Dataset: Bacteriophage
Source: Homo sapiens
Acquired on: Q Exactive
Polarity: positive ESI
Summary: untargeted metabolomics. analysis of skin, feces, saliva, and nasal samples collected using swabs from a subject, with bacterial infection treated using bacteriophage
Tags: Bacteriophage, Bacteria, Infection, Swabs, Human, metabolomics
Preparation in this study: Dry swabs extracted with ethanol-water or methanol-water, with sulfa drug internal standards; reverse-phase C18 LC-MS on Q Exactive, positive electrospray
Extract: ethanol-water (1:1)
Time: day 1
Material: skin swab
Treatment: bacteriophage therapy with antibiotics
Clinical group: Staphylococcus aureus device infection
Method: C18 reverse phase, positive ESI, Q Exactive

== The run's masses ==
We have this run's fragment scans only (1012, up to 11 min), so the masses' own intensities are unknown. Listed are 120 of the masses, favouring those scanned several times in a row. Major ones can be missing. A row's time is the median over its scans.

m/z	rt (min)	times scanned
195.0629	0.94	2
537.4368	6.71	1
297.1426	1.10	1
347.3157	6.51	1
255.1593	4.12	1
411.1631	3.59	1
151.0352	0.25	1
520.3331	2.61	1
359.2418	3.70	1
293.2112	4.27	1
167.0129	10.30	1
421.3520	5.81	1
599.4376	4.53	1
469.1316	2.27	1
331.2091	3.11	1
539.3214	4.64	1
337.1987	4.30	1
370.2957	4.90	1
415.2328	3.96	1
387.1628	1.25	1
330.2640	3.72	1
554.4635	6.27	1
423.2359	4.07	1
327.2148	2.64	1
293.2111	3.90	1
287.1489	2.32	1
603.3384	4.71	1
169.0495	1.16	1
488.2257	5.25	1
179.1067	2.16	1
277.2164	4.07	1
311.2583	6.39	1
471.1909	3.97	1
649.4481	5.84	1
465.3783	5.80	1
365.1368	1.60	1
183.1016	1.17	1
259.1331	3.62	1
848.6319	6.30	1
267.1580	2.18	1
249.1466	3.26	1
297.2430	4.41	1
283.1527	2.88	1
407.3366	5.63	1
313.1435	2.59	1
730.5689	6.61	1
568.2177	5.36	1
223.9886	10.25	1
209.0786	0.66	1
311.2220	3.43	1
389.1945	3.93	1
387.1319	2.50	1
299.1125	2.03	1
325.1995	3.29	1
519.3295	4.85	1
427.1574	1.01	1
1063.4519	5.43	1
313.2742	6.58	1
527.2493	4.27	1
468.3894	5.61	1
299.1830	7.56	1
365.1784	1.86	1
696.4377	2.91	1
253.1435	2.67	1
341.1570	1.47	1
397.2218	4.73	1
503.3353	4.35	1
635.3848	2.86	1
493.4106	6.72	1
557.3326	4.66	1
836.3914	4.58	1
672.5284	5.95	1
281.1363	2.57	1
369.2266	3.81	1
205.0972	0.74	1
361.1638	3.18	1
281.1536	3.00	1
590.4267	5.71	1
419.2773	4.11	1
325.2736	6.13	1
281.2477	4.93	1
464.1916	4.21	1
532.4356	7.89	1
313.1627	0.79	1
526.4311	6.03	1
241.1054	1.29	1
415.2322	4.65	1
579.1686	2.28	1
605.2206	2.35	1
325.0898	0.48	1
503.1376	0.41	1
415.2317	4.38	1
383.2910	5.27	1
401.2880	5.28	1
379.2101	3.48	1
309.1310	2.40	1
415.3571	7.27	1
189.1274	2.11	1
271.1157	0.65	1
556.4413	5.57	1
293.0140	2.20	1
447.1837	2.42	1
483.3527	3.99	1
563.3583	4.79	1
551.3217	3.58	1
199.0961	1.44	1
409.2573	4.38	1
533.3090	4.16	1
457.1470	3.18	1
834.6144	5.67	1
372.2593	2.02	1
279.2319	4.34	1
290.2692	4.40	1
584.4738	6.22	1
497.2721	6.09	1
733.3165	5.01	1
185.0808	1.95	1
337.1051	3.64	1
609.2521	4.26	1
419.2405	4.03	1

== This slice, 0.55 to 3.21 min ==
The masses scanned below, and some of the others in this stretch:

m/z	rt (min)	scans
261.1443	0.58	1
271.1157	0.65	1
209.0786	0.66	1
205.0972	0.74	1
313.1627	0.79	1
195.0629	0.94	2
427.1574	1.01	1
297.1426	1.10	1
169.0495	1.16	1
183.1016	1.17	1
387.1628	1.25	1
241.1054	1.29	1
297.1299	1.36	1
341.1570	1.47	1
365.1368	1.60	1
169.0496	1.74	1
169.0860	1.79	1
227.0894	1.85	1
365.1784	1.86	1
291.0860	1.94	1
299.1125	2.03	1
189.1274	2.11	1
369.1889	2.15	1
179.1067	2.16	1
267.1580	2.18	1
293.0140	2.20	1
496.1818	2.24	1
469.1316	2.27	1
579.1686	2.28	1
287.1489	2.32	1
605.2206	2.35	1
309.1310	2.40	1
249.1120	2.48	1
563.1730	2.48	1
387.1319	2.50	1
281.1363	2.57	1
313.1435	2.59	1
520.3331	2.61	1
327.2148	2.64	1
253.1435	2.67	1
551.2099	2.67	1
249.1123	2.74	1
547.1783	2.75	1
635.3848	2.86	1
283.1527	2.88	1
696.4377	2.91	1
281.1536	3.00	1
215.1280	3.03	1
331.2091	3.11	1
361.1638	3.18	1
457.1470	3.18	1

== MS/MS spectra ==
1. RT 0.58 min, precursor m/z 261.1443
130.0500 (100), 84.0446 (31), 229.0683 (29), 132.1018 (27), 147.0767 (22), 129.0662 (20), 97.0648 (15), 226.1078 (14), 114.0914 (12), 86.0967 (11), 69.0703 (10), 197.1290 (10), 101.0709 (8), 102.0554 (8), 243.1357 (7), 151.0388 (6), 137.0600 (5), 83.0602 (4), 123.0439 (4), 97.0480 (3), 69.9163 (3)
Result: Likely formula C11H20N2O5 ([M+H]+, ion C11H21N2O5+). (p = 0.99).
Fragment ions:
- 226.1078 = C11H16NO4+ (H2O + NH3 lost)
- 197.1290 = C10H17N2O2+ (CH2O2 + H2O lost)
- 151.0388 = C8H7O3+
- 147.0767 = C5H11N2O3+
- 137.0600 = C8H9O2+
- 132.1018 = C6H14NO2+
- 130.0500 = C5H8NO3+
- 129.0662 = C5H9N2O2+
- 114.0914 = C6H12NO+
- 102.0554 = C4H8NO2+
- 101.0709 = C4H9N2O+
- 97.0648 = C6H9O+
- 86.0967 = C5H12N+
- 84.0446 = C4H6NO+
- 83.0602 = C4H7N2+
- 69.0703 = C5H9+

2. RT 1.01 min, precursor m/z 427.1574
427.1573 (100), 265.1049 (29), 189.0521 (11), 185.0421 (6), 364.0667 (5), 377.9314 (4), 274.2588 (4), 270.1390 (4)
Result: Likely formula C18H28O10 ([M+Na]+, ion C18H28NaO10+). (p = 0.95).
Fragment ions:
- 427.1573 = precursor
- 265.1049 = C12H18NaO5+
- 189.0521 = C9H10NaO3+
- 185.0421 = C6H10NaO5+

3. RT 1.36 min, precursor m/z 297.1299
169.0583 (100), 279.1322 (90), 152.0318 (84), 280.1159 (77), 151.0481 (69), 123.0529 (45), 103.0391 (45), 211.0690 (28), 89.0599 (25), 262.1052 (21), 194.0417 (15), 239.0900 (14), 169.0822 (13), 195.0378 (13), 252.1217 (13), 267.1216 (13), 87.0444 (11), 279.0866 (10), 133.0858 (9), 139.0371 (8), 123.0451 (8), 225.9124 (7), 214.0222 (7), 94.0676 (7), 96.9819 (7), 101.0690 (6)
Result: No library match. No confident formula. Fragments with one fitting formula: 133.0858 C6H13O3+, 103.0391 C4H7O3+, 89.0599 C4H9O2+, 87.0444 C4H7O2+. Possible markers: 89.0599 (polyethylene glycol unit).

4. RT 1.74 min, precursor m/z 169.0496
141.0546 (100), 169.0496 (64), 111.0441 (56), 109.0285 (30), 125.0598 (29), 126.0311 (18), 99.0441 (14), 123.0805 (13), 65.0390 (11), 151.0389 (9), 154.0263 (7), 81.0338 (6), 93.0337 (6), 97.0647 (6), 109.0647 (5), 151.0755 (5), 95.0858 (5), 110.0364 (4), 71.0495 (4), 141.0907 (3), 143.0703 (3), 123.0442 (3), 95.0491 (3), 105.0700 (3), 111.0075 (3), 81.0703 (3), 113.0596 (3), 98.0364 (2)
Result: Composition C8H9O4+; not identified further. (p = 1.00).
Fragment ions:
- 169.0496 = precursor
- 151.0389 = C8H7O3+ (H2O lost)
- 141.0546 = C7H9O3+ (CO lost)
- 126.0311 = C6H6O3+•
- 125.0598 = C7H9O2+ (CO2 lost)
- 111.0441 = C6H7O2+ (C2H2O2 lost)
- 109.0285 = C6H5O2+ (C2H4O2 lost)
- 99.0441 = C5H7O2+ (C3H2O2 lost)
- 97.0647 = C6H9O+ (C2O3 lost)
- 93.0337 = C6H5O+ (C2H4O3 lost)
- 81.0338 = C5H5O+ (C3H4O3 lost)
- 65.0390 = C5H5+

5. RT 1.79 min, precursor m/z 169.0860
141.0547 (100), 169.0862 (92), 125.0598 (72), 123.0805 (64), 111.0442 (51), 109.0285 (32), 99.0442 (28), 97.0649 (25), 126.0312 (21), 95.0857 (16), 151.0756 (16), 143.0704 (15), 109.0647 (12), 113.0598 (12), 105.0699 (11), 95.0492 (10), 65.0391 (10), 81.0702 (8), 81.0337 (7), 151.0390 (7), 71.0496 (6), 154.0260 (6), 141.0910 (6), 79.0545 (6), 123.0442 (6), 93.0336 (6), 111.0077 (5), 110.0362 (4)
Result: Composition C9H13O3+; not identified further. (p = 1.00).
Fragment ions:
- 169.0862 = precursor
- 151.0756 = C9H11O2+ (H2O lost)
- 143.0704 = C7H11O3+ (C2H2 lost)
- 141.0910 = C8H13O2+ (CO lost)
- 141.0547 = C7H9O3+ (C2H4 lost)
- 126.0312 = C6H6O3+•
- 125.0598 = C7H9O2+ (C2H4O lost)
- 123.0805 = C8H11O+ (CH2O2 lost)
- 123.0442 = C7H7O2+ (C2H6O lost)
- 113.0598 = C6H9O2+ (C3H4O lost)
- 111.0442 = C6H7O2+ (C3H6O lost)
- 111.0077 = C5H3O3+ (C4H10 lost)
- 109.0647 = C7H9O+ (C2H4O2 lost)
- 109.0285 = C6H5O2+ (C3H8O lost)
- 105.0699 = C8H9+ (CH2O2 + H2O lost)
- 99.0442 = C5H7O2+ (C4H6O lost)
- 97.0649 = C6H9O+ (C3H4O2 lost)
- 95.0857 = C7H11+ (C2H2O3 lost)
- 95.0492 = C6H7O+ (C3H6O2 lost)
- 93.0336 = C6H5O+ (C3H8O2 lost)
- 81.0702 = C6H9+ (C3H4O3 lost)
- 81.0337 = C5H5O+ (C4H8O2 lost)
- 79.0545 = C6H7+ (C3H6O3 lost)
- 71.0496 = C4H7O+ (C5H6O2 lost)
- 65.0391 = C5H5+

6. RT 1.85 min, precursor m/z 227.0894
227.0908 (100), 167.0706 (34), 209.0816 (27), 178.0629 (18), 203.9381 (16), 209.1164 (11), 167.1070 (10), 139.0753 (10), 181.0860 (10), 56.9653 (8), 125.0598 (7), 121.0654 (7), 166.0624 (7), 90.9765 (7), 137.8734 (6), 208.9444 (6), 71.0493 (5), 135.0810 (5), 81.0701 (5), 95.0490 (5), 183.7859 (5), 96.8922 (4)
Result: Best ion formula, uncertain: C11H15O5+. (p = 0.75).
Fragment ions:
- 227.0908 = precursor
- 209.0816 = C11H13O4+ (H2O lost)
- 181.0860 = C10H13O3+ (CH2O2 lost)
- 178.0629 = C10H10O3+•
- 167.0706 = C9H11O3+ (C2H4O2 lost)
- 166.0624 = C9H10O3+•
- 139.0753 = C8H11O2+ (C3H4O3 lost)
- 135.0810 = C9H11O+ (C2H4O4 lost)
- 125.0598 = C7H9O2+
- 121.0654 = C8H9O+
- 95.0490 = C6H7O+
- 81.0701 = C6H9+
- 71.0493 = C4H7O+

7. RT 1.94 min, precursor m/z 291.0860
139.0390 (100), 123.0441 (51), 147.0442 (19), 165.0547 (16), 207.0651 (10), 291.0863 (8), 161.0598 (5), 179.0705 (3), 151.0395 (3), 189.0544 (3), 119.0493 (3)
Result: C15H14O6, seen as [M+H]+. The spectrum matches epicatechin, Oc1cc(O)c2c(c1)OC(c1ccc(O)c(O)c1)C(O)C2 (MSI level 2). Could also be 3`,4,4`,5,7-Pentahydroxyflavan (Oc1cc(O)c2c(c1)OC(c1ccc(O)c(O)c1)CC2O).
Fragment ions:
- 291.0863 = precursor
- 207.0651 = C11H11O4+ (C4H4O2 lost)
- 189.0544 = C11H9O3+
- 179.0705 = C10H11O3+
- 165.0547 = C9H9O3+
- 161.0598 = C10H9O2+
- 151.0395 = C8H7O3+
- 147.0442 = C9H7O2+
- 139.0390 = C7H7O3+
- 123.0441 = C7H7O2+
- 119.0493 = C8H7O+

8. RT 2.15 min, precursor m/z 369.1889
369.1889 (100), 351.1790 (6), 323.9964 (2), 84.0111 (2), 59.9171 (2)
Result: Best ion formula, uncertain: C17H30NaO7+. This scan alone may not settle the call. (p = 0.87).
Fragment ions:
- 369.1889 = precursor
- 351.1790 = C17H28NaO6+ (H2O lost)

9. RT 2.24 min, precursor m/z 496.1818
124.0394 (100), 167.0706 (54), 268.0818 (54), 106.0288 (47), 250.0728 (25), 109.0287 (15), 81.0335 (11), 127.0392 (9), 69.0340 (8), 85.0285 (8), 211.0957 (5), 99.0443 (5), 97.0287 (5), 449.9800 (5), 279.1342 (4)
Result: Likely formula C23H29NO11 ([M+H]+, ion C23H30NO11+). (p = 0.97).
Fragment ions:
- 268.0818 = C12H14NO6+
- 211.0957 = C11H15O4+
- 167.0706 = C9H11O3+
- 127.0392 = C6H7O3+
- 124.0394 = C6H6NO2+
- 109.0287 = C6H5O2+
- 106.0288 = C6H4NO+
- 99.0443 = C5H7O2+
- 97.0287 = C5H5O2+
- 85.0285 = C4H5O2+
- 81.0335 = C5H5O+
- 69.0340 = C4H5O+
Structure candidates for C23H29NO11 [M+H]+, most likely first:
- COc1cc(CC(O)CO)cc(OC)c1OC1OC(COC(=O)c2cccnc2)C(O)C(O)C1O (in silico), p=0.13
- something else, p=0.87

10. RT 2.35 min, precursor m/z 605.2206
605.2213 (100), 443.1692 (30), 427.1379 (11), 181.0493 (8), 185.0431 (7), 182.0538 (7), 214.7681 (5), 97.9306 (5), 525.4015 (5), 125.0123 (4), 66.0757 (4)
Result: Composition C28H38NaO13+; not identified further. (p = 0.94).
Fragment ions:
- 605.2213 = precursor
- 443.1692 = C22H28NaO8+
- 427.1379 = C21H24NaO8+
- 185.0431 = C6H10NaO5+
- 181.0493 = C9H9O4+
Structure candidates for C28H38O13 [M+Na]+, most likely first:
- Tortoside B (Manglieside E), COc1cc(C2OCC(Cc3cc(OC)c(OC4OC(CO)C(O)C(O)C4O)c(OC)c3)C2CO)cc(OC)c1O, p=0.25
- 5,5'-Dimethoxylariciresinol 4-O-glucoside, COc1cc(CC2COC(c3cc(OC)c(OC4OC(CO)C(O)C(O)C4O)c(OC)c3)C2CO)cc(OC)c1O, p=0.18
- COc1cc(C2c3cc(OC)c(OC)c(O)c3CC(CO)C2CO)cc(OC)c1OC1OC(CO)C(O)C(O)C1O, p=0.09
- COC(=O)C12C(C)=CCCC1C1(C)CC(C3=CC(OC)OC3=O)OC(=O)C1CC2OC1OC(CO)C(O)C(O)C1O, p=0.03
- something else, p=0.45

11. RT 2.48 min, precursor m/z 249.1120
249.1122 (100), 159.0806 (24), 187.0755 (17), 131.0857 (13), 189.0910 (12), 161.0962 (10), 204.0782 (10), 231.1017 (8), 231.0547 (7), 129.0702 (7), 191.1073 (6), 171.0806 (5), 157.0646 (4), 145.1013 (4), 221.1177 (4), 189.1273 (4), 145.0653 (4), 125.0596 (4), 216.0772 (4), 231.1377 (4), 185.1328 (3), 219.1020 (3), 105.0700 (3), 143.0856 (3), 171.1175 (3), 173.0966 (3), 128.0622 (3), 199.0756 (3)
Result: Composition C14H17O4+; not identified further. (p = 1.00).
Fragment ions:
- 249.1122 = precursor
- 231.1017 = C14H15O3+ (H2O lost)
- 221.1177 = C13H17O3+ (CO lost)
- 219.1020 = C13H15O3+ (CH2O lost)
- 204.0782 = C12H12O3+•
- 199.0756 = C13H11O2+
- 191.1073 = C12H15O2+ (C2H2O2 lost)
- 189.0910 = C12H13O2+ (C2H4O2 lost)
- 187.0755 = C12H11O2+ (C2H6O2 lost)
- 173.0966 = C12H13O+ (C2H4O3 lost)
- 171.1175 = C13H15+ (CH2O4 lost)
- 171.0806 = C12H11O+ (C2H6O3 lost)
- 161.0962 = C11H13O+ (C3H4O3 lost)
- 159.0806 = C11H11O+ (C3H6O3 lost)
- 157.0646 = C11H9O+ (C3H8O3 lost)
- 145.1013 = C11H13+
- 145.0653 = C10H9O+
- 143.0856 = C11H11+
- 131.0857 = C10H11+
- 129.0702 = C10H9+
- 128.0622 = C10H8+•
- 125.0596 = C7H9O2+
- 105.0700 = C8H9+

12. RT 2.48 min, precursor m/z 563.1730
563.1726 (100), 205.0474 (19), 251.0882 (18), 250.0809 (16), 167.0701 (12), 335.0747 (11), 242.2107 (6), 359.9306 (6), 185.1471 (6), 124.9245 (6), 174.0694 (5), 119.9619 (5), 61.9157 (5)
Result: Likely formula C25H32O13 ([M+Na]+, ion C25H32NaO13+). (p = 0.91).
Fragment ions:
- 563.1726 = precursor
- 335.0747 = C14H16NaO8+
- 251.0882 = C11H16NaO5+
- 250.0809 = C11H15NaO5+•
- 205.0474 = C9H10NaO4+
- 167.0701 = C9H11O3+

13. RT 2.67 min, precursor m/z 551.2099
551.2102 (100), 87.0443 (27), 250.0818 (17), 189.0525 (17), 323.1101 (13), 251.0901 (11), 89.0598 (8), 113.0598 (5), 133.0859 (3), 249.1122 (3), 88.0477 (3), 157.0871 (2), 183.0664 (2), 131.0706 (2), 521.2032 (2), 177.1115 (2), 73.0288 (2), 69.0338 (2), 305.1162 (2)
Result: Likely formula C25H36O12 ([M+Na]+, ion C25H36NaO12+). (p = 0.99).
Fragment ions:
- 551.2102 = precursor
- 323.1101 = C14H20NaO7+
- 251.0901 = C11H16NaO5+
- 250.0818 = C11H15NaO5+•
- 249.1122 = C14H17O4+
- 189.0525 = C9H10NaO3+
- 177.1115 = C8H17O4+
- 133.0859 = C6H13O3+
- 131.0706 = C6H11O3+
- 113.0598 = C6H9O2+
- 89.0598 = C4H9O2+
- 87.0443 = C4H7O2+
- 73.0288 = C3H5O2+
- 69.0338 = C4H5O+

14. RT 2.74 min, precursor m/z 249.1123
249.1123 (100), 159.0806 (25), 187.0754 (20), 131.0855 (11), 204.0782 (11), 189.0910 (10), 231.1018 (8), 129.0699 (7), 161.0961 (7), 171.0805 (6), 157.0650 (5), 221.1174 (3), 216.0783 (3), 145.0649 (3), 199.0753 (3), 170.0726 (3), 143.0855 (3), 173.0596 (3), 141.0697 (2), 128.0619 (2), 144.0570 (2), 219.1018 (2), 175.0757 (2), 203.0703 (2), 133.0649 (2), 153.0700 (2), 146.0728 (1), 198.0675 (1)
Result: Composition C14H17O4+; not identified further. (p = 1.00).
Fragment ions:
- 249.1123 = precursor
- 231.1018 = C14H15O3+ (H2O lost)
- 221.1174 = C13H17O3+ (CO lost)
- 219.1018 = C13H15O3+ (CH2O lost)
- 216.0783 = C13H12O3+•
- 204.0782 = C12H12O3+•
- 203.0703 = C12H11O3+ (C2H6O lost)
- 199.0753 = C13H11O2+
- 189.0910 = C12H13O2+ (C2H4O2 lost)
- 187.0754 = C12H11O2+ (C2H6O2 lost)
- 175.0757 = C11H11O2+ (C3H6O2 lost)
- 173.0596 = C11H9O2+ (C3H8O2 lost)
- 171.0805 = C12H11O+ (C2H6O3 lost)
- 170.0726 = C12H10O+•
- 161.0961 = C11H13O+ (C3H4O3 lost)
- 159.0806 = C11H11O+ (C3H6O3 lost)
- 157.0650 = C11H9O+ (C3H8O3 lost)
- 153.0700 = C12H9+
- 145.0649 = C10H9O+
- 143.0855 = C11H11+
- 141.0697 = C11H9+
- 133.0649 = C9H9O+
- 131.0855 = C10H11+
- 129.0699 = C10H9+

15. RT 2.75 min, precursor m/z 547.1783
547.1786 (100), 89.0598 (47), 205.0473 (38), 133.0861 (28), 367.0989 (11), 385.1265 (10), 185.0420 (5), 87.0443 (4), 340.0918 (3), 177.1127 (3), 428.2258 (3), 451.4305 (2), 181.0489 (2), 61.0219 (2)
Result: Likely formula C25H32O12 ([M+Na]+, ion C25H32NaO12+). (p = 0.90).
Fragment ions:
- 547.1786 = precursor
- 385.1265 = C19H22NaO7+
- 205.0473 = C9H10NaO4+
- 185.0420 = C6H10NaO5+
- 181.0489 = C9H9O4+
- 177.1127 = C8H17O4+
- 133.0861 = C6H13O3+
- 89.0598 = C4H9O2+
- 87.0443 = C4H7O2+
Structure candidates for C25H32O12 [M+Na]+, most likely first:
- COc1cc(C2Oc3cc(CCCO)cc(OC4OC(CO)C(O)C(O)C4O)c3OC2CO)ccc1O, p=0.08
- COc1cc(C2Oc3cc(CCCO)cc(O)c3OC2CO)ccc1OC1OC(CO)C(O)C(O)C1O, p=0.07
- something else, p=0.85

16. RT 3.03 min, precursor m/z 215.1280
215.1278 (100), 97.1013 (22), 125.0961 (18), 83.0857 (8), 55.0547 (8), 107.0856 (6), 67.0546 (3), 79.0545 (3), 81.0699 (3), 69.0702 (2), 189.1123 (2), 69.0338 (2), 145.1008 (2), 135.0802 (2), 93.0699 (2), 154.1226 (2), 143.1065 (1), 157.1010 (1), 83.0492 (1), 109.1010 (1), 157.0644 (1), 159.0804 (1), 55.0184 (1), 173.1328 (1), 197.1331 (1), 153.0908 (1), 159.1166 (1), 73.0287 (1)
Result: Composition C11H19O4+; not identified further. (p = 1.00).
Fragment ions:
- 215.1278 = precursor
- 189.1123 = C9H17O4+ (C2H2 lost)
- 153.0908 = C9H13O2+ (C2H6O2 lost)
- 143.1065 = C8H15O2+ (C3H4O2 lost)
- 135.0802 = C9H11O+
- 125.0961 = C8H13O+ (C3H6O3 lost)
- 109.1010 = C8H13+
- 107.0856 = C8H11+
- 97.1013 = C7H13+
- 93.0699 = C7H9+
- 83.0857 = C6H11+
- 83.0492 = C5H7O+
- 81.0699 = C6H9+
- 79.0545 = C6H7+
- 73.0287 = C3H5O2+
- 69.0702 = C5H9+
- 69.0338 = C4H5O+
- 67.0546 = C5H7+
- 55.0547 = C4H7+
- 55.0184 = C3H3O+
Structure candidates, most likely first:
- Ethylene azelate, O=C1CCCCCCCC(=O)OCCO1 as [M+H]+, p=0.16
- 9-(2-hydroxyethoxy)-9-oxononanoic acid, O=C(O)CCCCCCCC(=O)OCCO as [M+H-H2O]+ (in silico), p=0.08
- something else, p=0.76

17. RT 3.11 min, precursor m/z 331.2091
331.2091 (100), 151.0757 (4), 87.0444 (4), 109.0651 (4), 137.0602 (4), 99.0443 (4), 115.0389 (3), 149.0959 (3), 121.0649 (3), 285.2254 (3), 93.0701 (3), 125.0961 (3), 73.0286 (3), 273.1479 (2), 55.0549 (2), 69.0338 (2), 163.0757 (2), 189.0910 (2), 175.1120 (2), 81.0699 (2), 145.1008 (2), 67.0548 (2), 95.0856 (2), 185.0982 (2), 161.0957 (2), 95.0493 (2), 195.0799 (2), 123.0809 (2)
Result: Likely formula C15H32O6 ([M+Na]+, ion C15H32NaO6+). This ion alone may not settle the call. (p = 0.91).
Fragment ions:
- 331.2091 = precursor
- 175.1120 = C12H15O+
- 161.0957 = C11H13O+
- 151.0757 = C9H11O2+
- 149.0959 = C10H13O+
- 145.1008 = C11H13+
- 137.0602 = C8H9O2+
- 125.0961 = C8H13O+
- 123.0809 = C8H11O+
- 121.0649 = C8H9O+
- 115.0389 = C5H7O3+
- 109.0651 = C7H9O+
- 99.0443 = C5H7O2+
- 95.0856 = C7H11+
- 95.0493 = C6H7O+
- 93.0701 = C7H9+
- 87.0444 = C4H7O2+
- 81.0699 = C6H9+
- 73.0286 = C3H5O2+
- 69.0338 = C4H5O+
- 67.0548 = C5H7+
- 55.0549 = C4H7+

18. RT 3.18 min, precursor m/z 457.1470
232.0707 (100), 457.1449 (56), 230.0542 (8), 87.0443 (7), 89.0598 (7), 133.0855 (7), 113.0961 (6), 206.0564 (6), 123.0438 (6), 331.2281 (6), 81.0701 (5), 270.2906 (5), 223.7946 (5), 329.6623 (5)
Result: Likely formula C22H26O9 ([M+Na]+, ion C22H26NaO9+). (p = 0.86).
Fragment ions:
- 457.1449 = precursor
- 232.0707 = C11H13NaO4+•
- 133.0855 = C6H13O3+
- 123.0438 = C7H7O2+
- 113.0961 = C7H13O+
- 89.0598 = C4H9O2+
- 87.0443 = C4H7O2+
- 81.0701 = C6H9+
Structure candidates for C22H26O9 [M+Na]+, most likely first:
- COc1cc(C(=O)C(CO)Oc2c(OC)cc(C=CCO)cc2OC)cc(OC)c1O (in silico), p=0.12
- COc1cc(C(O)C(CO)Oc2c(OC)cc(C=CCO)cc2OC)cc2c1OCO2 (in silico), p=0.05
- something else, p=0.83

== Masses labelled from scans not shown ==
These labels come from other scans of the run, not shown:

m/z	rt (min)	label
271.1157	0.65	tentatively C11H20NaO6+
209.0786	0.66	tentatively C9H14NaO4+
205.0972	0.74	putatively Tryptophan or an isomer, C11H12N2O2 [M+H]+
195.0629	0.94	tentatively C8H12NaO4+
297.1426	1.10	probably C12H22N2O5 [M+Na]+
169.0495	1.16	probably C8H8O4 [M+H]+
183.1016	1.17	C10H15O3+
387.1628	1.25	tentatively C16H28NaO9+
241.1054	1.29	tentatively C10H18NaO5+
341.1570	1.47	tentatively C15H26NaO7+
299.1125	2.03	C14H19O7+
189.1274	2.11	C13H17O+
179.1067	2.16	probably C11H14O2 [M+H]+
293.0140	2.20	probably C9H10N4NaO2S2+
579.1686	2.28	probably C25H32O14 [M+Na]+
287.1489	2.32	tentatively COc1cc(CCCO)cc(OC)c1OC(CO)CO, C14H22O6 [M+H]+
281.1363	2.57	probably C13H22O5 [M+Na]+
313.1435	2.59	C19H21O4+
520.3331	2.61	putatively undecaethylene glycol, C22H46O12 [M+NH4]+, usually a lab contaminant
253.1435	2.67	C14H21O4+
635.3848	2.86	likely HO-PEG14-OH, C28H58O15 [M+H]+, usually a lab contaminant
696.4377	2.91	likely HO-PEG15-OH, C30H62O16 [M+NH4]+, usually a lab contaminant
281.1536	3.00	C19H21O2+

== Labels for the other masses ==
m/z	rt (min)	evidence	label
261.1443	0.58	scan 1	probably C11H20N2O5 [M+H]+
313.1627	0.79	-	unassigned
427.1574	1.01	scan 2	probably C18H28O10 [M+Na]+
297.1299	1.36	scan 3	unassigned
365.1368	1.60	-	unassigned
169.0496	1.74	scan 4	C8H9O4+
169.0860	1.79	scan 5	C9H13O3+
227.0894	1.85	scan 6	tentatively C11H15O5+
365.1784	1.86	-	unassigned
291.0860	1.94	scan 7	putatively epicatechin or an isomer, C15H14O6 [M+H]+
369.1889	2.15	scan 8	tentatively C17H30NaO7+
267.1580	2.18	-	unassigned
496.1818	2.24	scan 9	probably C23H29NO11 [M+H]+
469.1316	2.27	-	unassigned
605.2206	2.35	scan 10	C28H38NaO13+
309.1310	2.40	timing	probably [M+Na]+ of the molecule that gives 287.1489 (tentatively COc1cc(CCCO)cc(OC)c1OC(CO)CO)
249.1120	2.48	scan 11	C14H17O4+
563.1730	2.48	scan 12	probably C25H32O13 [M+Na]+
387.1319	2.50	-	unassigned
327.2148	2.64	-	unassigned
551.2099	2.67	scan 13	probably C25H36O12 [M+Na]+
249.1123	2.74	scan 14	C14H17O4+
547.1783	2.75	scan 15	probably C25H32O12 [M+Na]+
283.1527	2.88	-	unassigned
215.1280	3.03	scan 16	C11H19O4+
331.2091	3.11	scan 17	probably C15H32O6 [M+Na]+
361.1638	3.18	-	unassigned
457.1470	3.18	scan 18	probably C22H26O9 [M+Na]+

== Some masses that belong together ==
- At 2.32 min, 2 masses probably come from one molecule, tentatively COc1cc(CCCO)cc(OC)c1OC(CO)CO (C14H22O6): 287.1489 [M+H]+ and 309.1310 [M+Na]+.